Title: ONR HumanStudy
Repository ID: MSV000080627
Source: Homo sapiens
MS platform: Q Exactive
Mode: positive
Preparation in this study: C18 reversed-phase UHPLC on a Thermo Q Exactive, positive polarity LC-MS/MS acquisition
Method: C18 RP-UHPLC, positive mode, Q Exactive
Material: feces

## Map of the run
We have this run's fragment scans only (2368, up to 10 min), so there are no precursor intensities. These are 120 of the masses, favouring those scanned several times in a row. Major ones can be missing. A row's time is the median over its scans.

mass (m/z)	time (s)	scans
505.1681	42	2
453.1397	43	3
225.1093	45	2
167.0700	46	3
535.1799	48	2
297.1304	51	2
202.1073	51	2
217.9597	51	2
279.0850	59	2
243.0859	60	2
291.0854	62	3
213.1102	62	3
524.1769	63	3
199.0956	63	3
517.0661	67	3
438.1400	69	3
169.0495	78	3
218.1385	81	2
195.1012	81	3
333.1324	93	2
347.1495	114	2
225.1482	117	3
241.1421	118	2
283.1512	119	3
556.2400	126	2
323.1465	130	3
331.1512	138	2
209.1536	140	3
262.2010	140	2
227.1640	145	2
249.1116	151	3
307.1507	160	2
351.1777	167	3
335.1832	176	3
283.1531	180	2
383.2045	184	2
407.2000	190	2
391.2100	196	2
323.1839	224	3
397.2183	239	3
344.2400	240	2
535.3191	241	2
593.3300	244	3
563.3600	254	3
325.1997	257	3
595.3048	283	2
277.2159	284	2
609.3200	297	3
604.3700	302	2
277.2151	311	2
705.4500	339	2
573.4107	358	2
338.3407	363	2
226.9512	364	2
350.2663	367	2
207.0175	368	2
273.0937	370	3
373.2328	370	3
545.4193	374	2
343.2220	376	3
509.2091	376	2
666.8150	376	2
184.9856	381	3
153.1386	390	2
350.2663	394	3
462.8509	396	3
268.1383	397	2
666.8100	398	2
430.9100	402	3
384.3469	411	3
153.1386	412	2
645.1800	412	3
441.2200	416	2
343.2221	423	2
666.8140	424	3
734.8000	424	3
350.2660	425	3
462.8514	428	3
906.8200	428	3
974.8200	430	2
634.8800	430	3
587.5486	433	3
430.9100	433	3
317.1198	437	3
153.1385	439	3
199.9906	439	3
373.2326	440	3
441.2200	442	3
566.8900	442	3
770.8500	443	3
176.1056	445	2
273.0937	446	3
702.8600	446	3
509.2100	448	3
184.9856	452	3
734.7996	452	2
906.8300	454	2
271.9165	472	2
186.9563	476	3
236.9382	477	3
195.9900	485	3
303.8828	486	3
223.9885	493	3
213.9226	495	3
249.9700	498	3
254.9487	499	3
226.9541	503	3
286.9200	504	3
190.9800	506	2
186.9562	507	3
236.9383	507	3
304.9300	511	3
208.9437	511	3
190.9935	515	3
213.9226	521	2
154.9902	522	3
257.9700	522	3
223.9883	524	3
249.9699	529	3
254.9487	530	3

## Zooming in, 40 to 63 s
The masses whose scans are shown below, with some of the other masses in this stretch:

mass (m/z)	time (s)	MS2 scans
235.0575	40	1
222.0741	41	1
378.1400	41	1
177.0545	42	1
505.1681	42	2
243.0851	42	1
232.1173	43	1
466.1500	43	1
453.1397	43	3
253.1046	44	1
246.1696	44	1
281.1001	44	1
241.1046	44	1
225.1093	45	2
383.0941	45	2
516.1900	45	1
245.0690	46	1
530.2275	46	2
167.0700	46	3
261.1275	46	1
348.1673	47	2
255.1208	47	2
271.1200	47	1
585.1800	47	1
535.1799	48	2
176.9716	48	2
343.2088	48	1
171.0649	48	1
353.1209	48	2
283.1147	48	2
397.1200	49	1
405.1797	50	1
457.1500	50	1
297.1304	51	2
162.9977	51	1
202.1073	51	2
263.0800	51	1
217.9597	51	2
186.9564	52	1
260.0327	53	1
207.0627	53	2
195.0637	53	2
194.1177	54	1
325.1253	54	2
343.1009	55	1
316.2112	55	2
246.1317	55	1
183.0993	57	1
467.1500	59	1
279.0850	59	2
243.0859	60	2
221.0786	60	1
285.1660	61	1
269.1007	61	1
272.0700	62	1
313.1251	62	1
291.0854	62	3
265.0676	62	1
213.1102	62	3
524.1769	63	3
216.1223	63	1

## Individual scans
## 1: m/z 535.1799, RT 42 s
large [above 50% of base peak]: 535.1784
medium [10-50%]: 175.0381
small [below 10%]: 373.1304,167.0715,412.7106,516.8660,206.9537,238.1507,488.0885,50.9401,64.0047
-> C24H32NaO12+; most likely C24H32O12 as [M+Na]+. No structure assigned. A better scan would help confirm this.
Peaks:
- m/z 535.1784 C24H32NaO12+ (precursor)
- m/z 373.1304 C20H21O7+
- m/z 175.0381 C10H7O3+
- m/z 167.0715 C9H11O3+

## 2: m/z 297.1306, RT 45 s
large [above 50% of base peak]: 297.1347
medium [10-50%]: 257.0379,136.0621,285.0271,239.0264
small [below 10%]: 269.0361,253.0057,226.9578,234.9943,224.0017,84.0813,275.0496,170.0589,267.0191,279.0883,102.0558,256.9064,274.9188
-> Fragments with one fitting formula: 102.0558 C4H8NO2+, 84.0813 C5H10N+. Possible markers: 84.0813 (lysine or pipecolate immonium).

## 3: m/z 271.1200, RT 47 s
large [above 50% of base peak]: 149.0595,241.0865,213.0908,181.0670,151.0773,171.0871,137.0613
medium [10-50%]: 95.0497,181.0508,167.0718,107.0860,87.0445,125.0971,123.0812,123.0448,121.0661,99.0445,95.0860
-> Fragments with one fitting formula: 123.0448 C7H7O2+, 107.0860 C8H11+, 95.0860 C7H11+, 87.0445 C4H7O2+.

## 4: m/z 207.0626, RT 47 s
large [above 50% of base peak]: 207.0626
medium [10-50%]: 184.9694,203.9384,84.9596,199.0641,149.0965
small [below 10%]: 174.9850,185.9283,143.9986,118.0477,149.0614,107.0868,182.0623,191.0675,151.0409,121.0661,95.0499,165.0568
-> Fragments with one fitting formula: 107.0868 C8H11+, 95.0499 C6H7O+.

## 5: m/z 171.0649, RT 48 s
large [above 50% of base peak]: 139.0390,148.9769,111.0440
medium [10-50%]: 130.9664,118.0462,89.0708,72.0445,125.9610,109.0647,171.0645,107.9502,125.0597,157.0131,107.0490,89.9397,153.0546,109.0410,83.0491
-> C8H11O4+; most likely C8H10O4 as [M+H]+. No structure assigned.

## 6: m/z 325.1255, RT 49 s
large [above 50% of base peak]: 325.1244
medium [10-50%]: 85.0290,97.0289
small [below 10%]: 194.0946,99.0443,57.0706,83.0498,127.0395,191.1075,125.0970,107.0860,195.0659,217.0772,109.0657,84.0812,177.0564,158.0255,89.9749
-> Fragments with one fitting formula: 109.0657 C7H9O+, 107.0860 C8H11+, 85.0290 C4H5O2+, 84.0812 C5H10N+, 83.0498 C5H7O+, 57.0706 C4H9+. Possible markers: 84.0812 (lysine or pipecolate immonium).

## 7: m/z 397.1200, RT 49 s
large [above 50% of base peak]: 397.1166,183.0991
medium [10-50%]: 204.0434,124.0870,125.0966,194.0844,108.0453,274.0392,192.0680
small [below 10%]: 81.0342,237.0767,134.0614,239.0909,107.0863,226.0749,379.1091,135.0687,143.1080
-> Losses from the precursor: H2O to 379.1091. Fragments with one fitting formula: 108.0453 C6H6NO+, 107.0863 C8H11+, 81.0342 C5H5O+. Formula candidates: C18H19F2N2O6+, score 0.13.

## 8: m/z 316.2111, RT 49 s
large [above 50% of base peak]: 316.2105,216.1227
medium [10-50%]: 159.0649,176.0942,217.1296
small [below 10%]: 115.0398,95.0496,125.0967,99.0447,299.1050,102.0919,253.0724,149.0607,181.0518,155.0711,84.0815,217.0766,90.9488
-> [M+H]+ of C16H29NO5; best candidate, uncertain: COC(=O)CCC(=O)OCCN1C(C)(C)CC(O)CC1(C)C.
Candidates for C16H29NO5 [M+H]+, with the chance of each:
- COC(=O)CCC(=O)OCCN1C(C)(C)CC(O)CC1(C)C (61%)
- C=C(CC(=O)OC)OOCCN1C(C)(C)CC(O)CC1(C)C (6%)
- COC(=O)CCC(=O)OCCN1C(C)(C)CCC(O)C1(C)C (3%)
- none of these (30%)
Peaks:
- m/z 316.2105 C16H30NO5+ (precursor)
- m/z 216.1227 C10H18NO4+
- m/z 159.0649 C7H11O4+
- m/z 155.0711 C8H11O3+
- m/z 149.0607 C9H9O2+
- m/z 115.0398 C5H7O3+
- m/z 102.0919 C5H12NO+
- m/z 99.0447 C5H7O2+
- m/z 95.0496 C6H7O+
- m/z 84.0815 C5H10N+

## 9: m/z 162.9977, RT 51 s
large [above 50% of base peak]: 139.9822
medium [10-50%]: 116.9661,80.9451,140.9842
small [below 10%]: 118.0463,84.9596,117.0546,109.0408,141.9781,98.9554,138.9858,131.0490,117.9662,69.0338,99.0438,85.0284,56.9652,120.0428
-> Likely inorganic or metal-containing ion.

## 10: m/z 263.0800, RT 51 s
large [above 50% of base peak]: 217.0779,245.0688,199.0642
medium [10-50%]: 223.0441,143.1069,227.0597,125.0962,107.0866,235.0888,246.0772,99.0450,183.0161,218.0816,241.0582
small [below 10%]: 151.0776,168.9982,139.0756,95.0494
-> Losses from the precursor: H2O to 245.0688, 2 H2O to 227.0597, CH2O2 + H2O to 199.0642. Fragments with one fitting formula: 107.0866 C8H11+, 99.0450 C5H7O2+.

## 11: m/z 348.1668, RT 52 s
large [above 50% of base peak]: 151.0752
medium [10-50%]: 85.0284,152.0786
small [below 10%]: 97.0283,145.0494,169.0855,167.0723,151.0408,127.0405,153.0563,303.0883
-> Tentatively COc1cc(CCO)ccc1OC1OC(CO)C(O)C(O)C1O or a related isomer (C15H22O8, [M+NH4]+). Likely class: Organooxygen compounds. A better scan would help confirm this.
Candidates for C15H22O8 [M+NH4]+, with the chance of each:
- COc1cc(CCO)ccc1OC1OC(CO)C(O)C(O)C1O (10%)
- COc1cc(CCOC2OC(CO)C(O)C(O)C2O)ccc1O (6%)
- none of these (84%)
Peaks:
- m/z 169.0855 C9H13O3+
- m/z 151.0752 C9H11O2+
- m/z 145.0494 C6H9O4+
- m/z 97.0283 C5H5O2+
- m/z 85.0284 C4H5O2+

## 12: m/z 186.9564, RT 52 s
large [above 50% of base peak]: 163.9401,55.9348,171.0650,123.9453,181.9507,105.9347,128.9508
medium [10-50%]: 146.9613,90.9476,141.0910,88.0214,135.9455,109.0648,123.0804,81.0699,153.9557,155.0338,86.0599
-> Likely inorganic or metal-containing ion.

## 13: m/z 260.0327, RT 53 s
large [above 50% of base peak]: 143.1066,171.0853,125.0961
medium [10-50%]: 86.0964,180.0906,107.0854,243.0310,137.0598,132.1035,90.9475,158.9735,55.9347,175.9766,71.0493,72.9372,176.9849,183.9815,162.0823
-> Fragments with one fitting formula: 107.0854 C8H11+.

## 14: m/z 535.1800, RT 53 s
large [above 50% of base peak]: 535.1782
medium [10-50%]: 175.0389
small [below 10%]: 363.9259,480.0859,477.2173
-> Ion formula probably C24H32NaO12+. A better scan would help confirm this.

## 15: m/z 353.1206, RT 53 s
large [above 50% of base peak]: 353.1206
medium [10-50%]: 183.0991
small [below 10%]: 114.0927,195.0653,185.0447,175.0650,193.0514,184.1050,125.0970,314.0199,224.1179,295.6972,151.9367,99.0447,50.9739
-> Elutes with scan 11, and together they fit one molecule, C15H22O8, as [M+NH4]+ there and [M+Na]+ here. That would make the ion C15H22NaO8+.
Peaks:
- m/z 353.1206 C15H22NaO8+ (precursor)
- m/z 195.0653 C10H11O4+
- m/z 185.0447 C8H9O5+
- m/z 183.0991 C8H16NaO3+
- m/z 99.0447 C5H7O2+

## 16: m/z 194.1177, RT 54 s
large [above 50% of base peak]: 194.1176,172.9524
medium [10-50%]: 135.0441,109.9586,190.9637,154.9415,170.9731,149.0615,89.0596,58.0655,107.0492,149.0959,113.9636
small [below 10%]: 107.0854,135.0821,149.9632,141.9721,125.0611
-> C11H16NO2+; most likely C11H15NO2 as [M+H]+. No structure assigned.

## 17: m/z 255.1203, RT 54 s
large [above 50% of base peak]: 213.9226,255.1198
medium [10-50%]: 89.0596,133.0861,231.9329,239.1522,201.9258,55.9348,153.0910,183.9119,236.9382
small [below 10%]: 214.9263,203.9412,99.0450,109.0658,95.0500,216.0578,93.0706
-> Fragments with one fitting formula: 99.0450 C5H7O2+, 93.0706 C7H9+, 89.0596 C4H9O2+. Possible markers: 89.0596 (polyethylene glycol unit).

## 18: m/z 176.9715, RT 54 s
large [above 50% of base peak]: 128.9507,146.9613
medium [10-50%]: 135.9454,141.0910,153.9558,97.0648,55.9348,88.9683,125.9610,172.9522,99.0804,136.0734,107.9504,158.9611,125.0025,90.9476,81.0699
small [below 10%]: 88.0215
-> Likely inorganic or metal-containing ion.

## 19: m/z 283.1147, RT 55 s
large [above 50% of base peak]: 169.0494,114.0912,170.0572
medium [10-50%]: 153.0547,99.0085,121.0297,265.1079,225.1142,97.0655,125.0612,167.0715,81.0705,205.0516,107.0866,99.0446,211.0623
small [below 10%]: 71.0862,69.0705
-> Fragments with one fitting formula: 107.0866 C8H11+, 99.0085 C4H3O3+, 97.0655 C6H9O+, 81.0705 C6H9+, 71.0862 C5H11+, 69.0705 C5H9+.

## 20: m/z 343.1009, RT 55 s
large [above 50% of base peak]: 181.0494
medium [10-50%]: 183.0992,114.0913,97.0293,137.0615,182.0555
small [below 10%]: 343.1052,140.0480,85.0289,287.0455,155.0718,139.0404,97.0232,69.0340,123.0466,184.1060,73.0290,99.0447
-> Losses from the precursor: C6H10O5 to 181.0494. Fragments with one fitting formula: 97.0293 C5H5O2+. Formula candidates: C14H14F3N4O3+, score 0.16.

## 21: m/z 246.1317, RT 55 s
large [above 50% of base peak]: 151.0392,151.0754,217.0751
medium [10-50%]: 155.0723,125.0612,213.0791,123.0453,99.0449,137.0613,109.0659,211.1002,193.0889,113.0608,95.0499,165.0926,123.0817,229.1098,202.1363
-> Ion formula probably C11H20NO5+. A better scan would help confirm this.

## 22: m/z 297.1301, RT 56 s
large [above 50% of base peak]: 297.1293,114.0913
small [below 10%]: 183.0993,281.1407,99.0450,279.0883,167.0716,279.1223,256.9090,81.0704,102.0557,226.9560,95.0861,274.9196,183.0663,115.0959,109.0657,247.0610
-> C11H17N6O4+; most likely C11H16N6O4 as [M+H]+. No structure assigned. A better scan would help confirm this.
Candidates, with the chance of each:
- CNOCC1OC(n2cnc3c(N)ncnc32)C(O)C1O as [M+H]+ (7%)
- decoyinine, C=C1OC(CO)(n2cnc3c(N)ncnc32)C(O)C1O as [M+NH4]+ (4%)
- none of these (89%)
Peaks:
- m/z 297.1293 C11H17N6O4+ (precursor)
- m/z 183.0993 C6H11N6O+
- m/z 114.0913 C6H12NO+
- m/z 99.0450 C5H7O2+

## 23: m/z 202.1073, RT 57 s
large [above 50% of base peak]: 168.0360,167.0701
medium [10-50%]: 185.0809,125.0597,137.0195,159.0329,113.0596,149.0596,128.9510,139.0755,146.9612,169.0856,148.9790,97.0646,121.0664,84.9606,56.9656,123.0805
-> C9H16NO4+; most likely C9H12O4 as [M+NH4]+. No structure assigned.

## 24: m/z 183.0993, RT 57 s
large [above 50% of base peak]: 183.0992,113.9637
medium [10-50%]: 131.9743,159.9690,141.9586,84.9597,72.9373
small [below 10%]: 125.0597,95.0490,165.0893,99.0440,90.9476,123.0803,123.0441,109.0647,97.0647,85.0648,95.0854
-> Ion formula probably C6H11N6O+. A better scan would help confirm this. Some main peaks are unassigned, so the spectrum may be mixed.

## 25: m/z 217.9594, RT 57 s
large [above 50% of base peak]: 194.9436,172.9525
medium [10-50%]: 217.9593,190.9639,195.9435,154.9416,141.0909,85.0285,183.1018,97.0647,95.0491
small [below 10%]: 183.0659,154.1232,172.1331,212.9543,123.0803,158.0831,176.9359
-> Likely iron adduct ion: FeC8H6N2S+.

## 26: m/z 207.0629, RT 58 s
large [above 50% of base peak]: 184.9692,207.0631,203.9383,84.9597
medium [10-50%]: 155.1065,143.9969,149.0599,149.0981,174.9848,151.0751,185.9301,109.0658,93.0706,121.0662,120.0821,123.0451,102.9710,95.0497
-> Elutes with scan 23, and together they fit one molecule, C9H12O4, as [M+NH4]+ there and [M+Na]+ here. Going by this scan only: Fragments with one fitting formula: 123.0451 C7H7O2+, 109.0658 C7H9O+, 93.0706 C7H9+.

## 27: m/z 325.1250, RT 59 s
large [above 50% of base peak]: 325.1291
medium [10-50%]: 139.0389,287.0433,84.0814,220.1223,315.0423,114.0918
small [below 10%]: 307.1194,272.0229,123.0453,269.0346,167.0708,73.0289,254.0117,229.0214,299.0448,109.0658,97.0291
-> Fragments with one fitting formula: 123.0453 C7H7O2+, 109.0658 C7H9O+, 97.0291 C5H5O2+, 84.0814 C5H10N+, 73.0289 C3H5O2+. Possible markers: 84.0814 (lysine or pipecolate immonium).

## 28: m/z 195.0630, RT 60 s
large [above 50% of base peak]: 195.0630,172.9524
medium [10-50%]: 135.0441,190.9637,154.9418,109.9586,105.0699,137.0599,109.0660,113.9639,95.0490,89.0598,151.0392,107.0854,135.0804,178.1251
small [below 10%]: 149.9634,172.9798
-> Composition C8H12NaO4+; not identified further. Another ion of the same compound would help confirm this.

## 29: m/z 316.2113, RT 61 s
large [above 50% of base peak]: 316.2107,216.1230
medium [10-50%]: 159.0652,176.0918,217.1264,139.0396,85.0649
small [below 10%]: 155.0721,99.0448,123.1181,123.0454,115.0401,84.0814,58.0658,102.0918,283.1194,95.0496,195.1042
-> [M+H]+ of C16H29NO5; best candidate, uncertain: COC(=O)CCC(=O)OCCN1C(C)(C)CC(O)CC1(C)C.
Candidates for C16H29NO5 [M+H]+, with the chance of each:
- COC(=O)CCC(=O)OCCN1C(C)(C)CC(O)CC1(C)C (61%)
- C=C(CC(=O)OC)OOCCN1C(C)(C)CC(O)CC1(C)C (6%)
- COC(=O)CCC(=O)OCCN1C(C)(C)CCC(O)C1(C)C (3%)
- none of these (30%)
Peaks:
- m/z 316.2107 C16H30NO5+ (precursor)
- m/z 216.1230 C10H18NO4+
- m/z 176.0918 C7H14NO4+
- m/z 159.0652 C7H11O4+
- m/z 139.0396 C7H7O3+
- m/z 115.0401 C5H7O3+
- m/z 102.0918 C5H12NO+
- m/z 99.0448 C5H7O2+
- m/z 85.0649 C5H9O+
- m/z 84.0814 C5H10N+
- m/z 58.0658 C3H8N+

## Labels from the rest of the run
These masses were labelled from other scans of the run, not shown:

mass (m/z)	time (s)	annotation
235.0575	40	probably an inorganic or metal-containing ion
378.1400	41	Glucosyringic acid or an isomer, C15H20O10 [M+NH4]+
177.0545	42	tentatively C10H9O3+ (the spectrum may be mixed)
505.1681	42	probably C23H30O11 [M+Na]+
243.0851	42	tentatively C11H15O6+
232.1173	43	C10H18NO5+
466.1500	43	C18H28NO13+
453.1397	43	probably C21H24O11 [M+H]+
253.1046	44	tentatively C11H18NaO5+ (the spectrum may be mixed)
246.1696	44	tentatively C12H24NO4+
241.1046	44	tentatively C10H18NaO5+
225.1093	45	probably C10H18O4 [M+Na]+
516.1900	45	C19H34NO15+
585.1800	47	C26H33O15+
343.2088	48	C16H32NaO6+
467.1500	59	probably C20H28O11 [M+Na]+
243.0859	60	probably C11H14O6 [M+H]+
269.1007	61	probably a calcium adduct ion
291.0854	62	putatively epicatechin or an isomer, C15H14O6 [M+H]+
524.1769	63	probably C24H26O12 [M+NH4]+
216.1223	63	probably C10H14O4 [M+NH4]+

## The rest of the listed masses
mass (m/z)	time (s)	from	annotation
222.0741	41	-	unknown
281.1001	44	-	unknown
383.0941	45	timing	probably [M+Na]+ of the molecule that gives 378.1400 (Glucosyringic acid or an isomer)
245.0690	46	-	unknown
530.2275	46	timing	probably [M+NH4]+ of the molecule that gives 535.1799 (C24H32O12)
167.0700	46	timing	probably [M+H-H2O]+ of the molecule that gives 202.1073 (C9H12O4)
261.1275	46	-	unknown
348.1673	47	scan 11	tentatively COc1cc(CCO)ccc1OC1OC(CO)C(O)C(O)C1O or an isomer, C15H22O8 [M+NH4]+
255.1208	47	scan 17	unknown
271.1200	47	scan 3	unknown
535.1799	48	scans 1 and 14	probably C24H32O12 [M+Na]+
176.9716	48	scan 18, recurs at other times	probably an inorganic or metal-containing ion (perhaps background, or a peak's tail)
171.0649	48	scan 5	probably C8H10O4 [M+H]+
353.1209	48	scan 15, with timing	probably [M+Na]+ of the molecule that gives 348.1673 (tentatively COc1cc(CCO)ccc1OC1OC(CO)C(O)C(O)C1O or an isomer)
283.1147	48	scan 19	unknown
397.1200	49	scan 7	unknown
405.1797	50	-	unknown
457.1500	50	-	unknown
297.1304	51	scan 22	probably C11H16N6O4 [M+H]+
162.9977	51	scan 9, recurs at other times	probably an inorganic or metal-containing ion (perhaps background, or a peak's tail)
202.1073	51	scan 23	probably C9H12O4 [M+NH4]+
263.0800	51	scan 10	unknown
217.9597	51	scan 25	probably an iron adduct ion
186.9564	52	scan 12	probably an inorganic or metal-containing ion
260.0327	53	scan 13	unknown
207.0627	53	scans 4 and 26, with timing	probably [M+Na]+ of the molecule that gives 202.1073 (C9H12O4)
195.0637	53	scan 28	probably C8H12NaO4+
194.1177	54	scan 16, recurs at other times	probably C11H15NO2 [M+H]+ (perhaps background, or a peak's tail)
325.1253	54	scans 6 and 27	unknown
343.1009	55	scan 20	unknown
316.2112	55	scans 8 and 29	tentatively COC(=O)CCC(=O)OCCN1C(C)(C)CC(O)CC1(C)C, C16H29NO5 [M+H]+, usually a lab contaminant
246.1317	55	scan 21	tentatively C11H20NO5+
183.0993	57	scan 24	tentatively C6H11N6O+ (the spectrum may be mixed)
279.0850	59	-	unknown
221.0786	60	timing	probably [M+Na]+ of the molecule that gives 216.1223 (C10H14O4)
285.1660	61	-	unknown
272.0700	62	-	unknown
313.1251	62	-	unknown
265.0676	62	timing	probably [M+Na]+ of the molecule that gives 243.0859 (C11H14O6)
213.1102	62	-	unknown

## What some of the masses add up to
- At 41 s, 2 masses probably come from one molecule, Glucosyringic acid or an isomer (C15H20O10): 378.1400 [M+NH4]+ and 383.0941 [M+Na]+.
- At 47 s, 2 masses probably come from one molecule, tentatively COc1cc(CCO)ccc1OC1OC(CO)C(O)C(O)C1O or an isomer (C15H22O8): 348.1673 [M+NH4]+ and 353.1209 [M+Na]+.
- At 48 s, 2 masses probably come from one molecule, C24H32O12: 535.1799 [M+Na]+ and 530.2275 [M+NH4]+.
- At 51 s, 3 masses probably come from one molecule, C9H12O4: 202.1073 [M+NH4]+, 207.0627 [M+Na]+ and 167.0700 [M+H-H2O]+.
- At 60 s, 2 masses probably come from one molecule, C11H14O6: 243.0859 [M+H]+ and 265.0676 [M+Na]+.
- At 63 s, 2 masses probably come from one molecule, C10H14O4: 216.1223 [M+NH4]+ and 221.0786 [M+Na]+.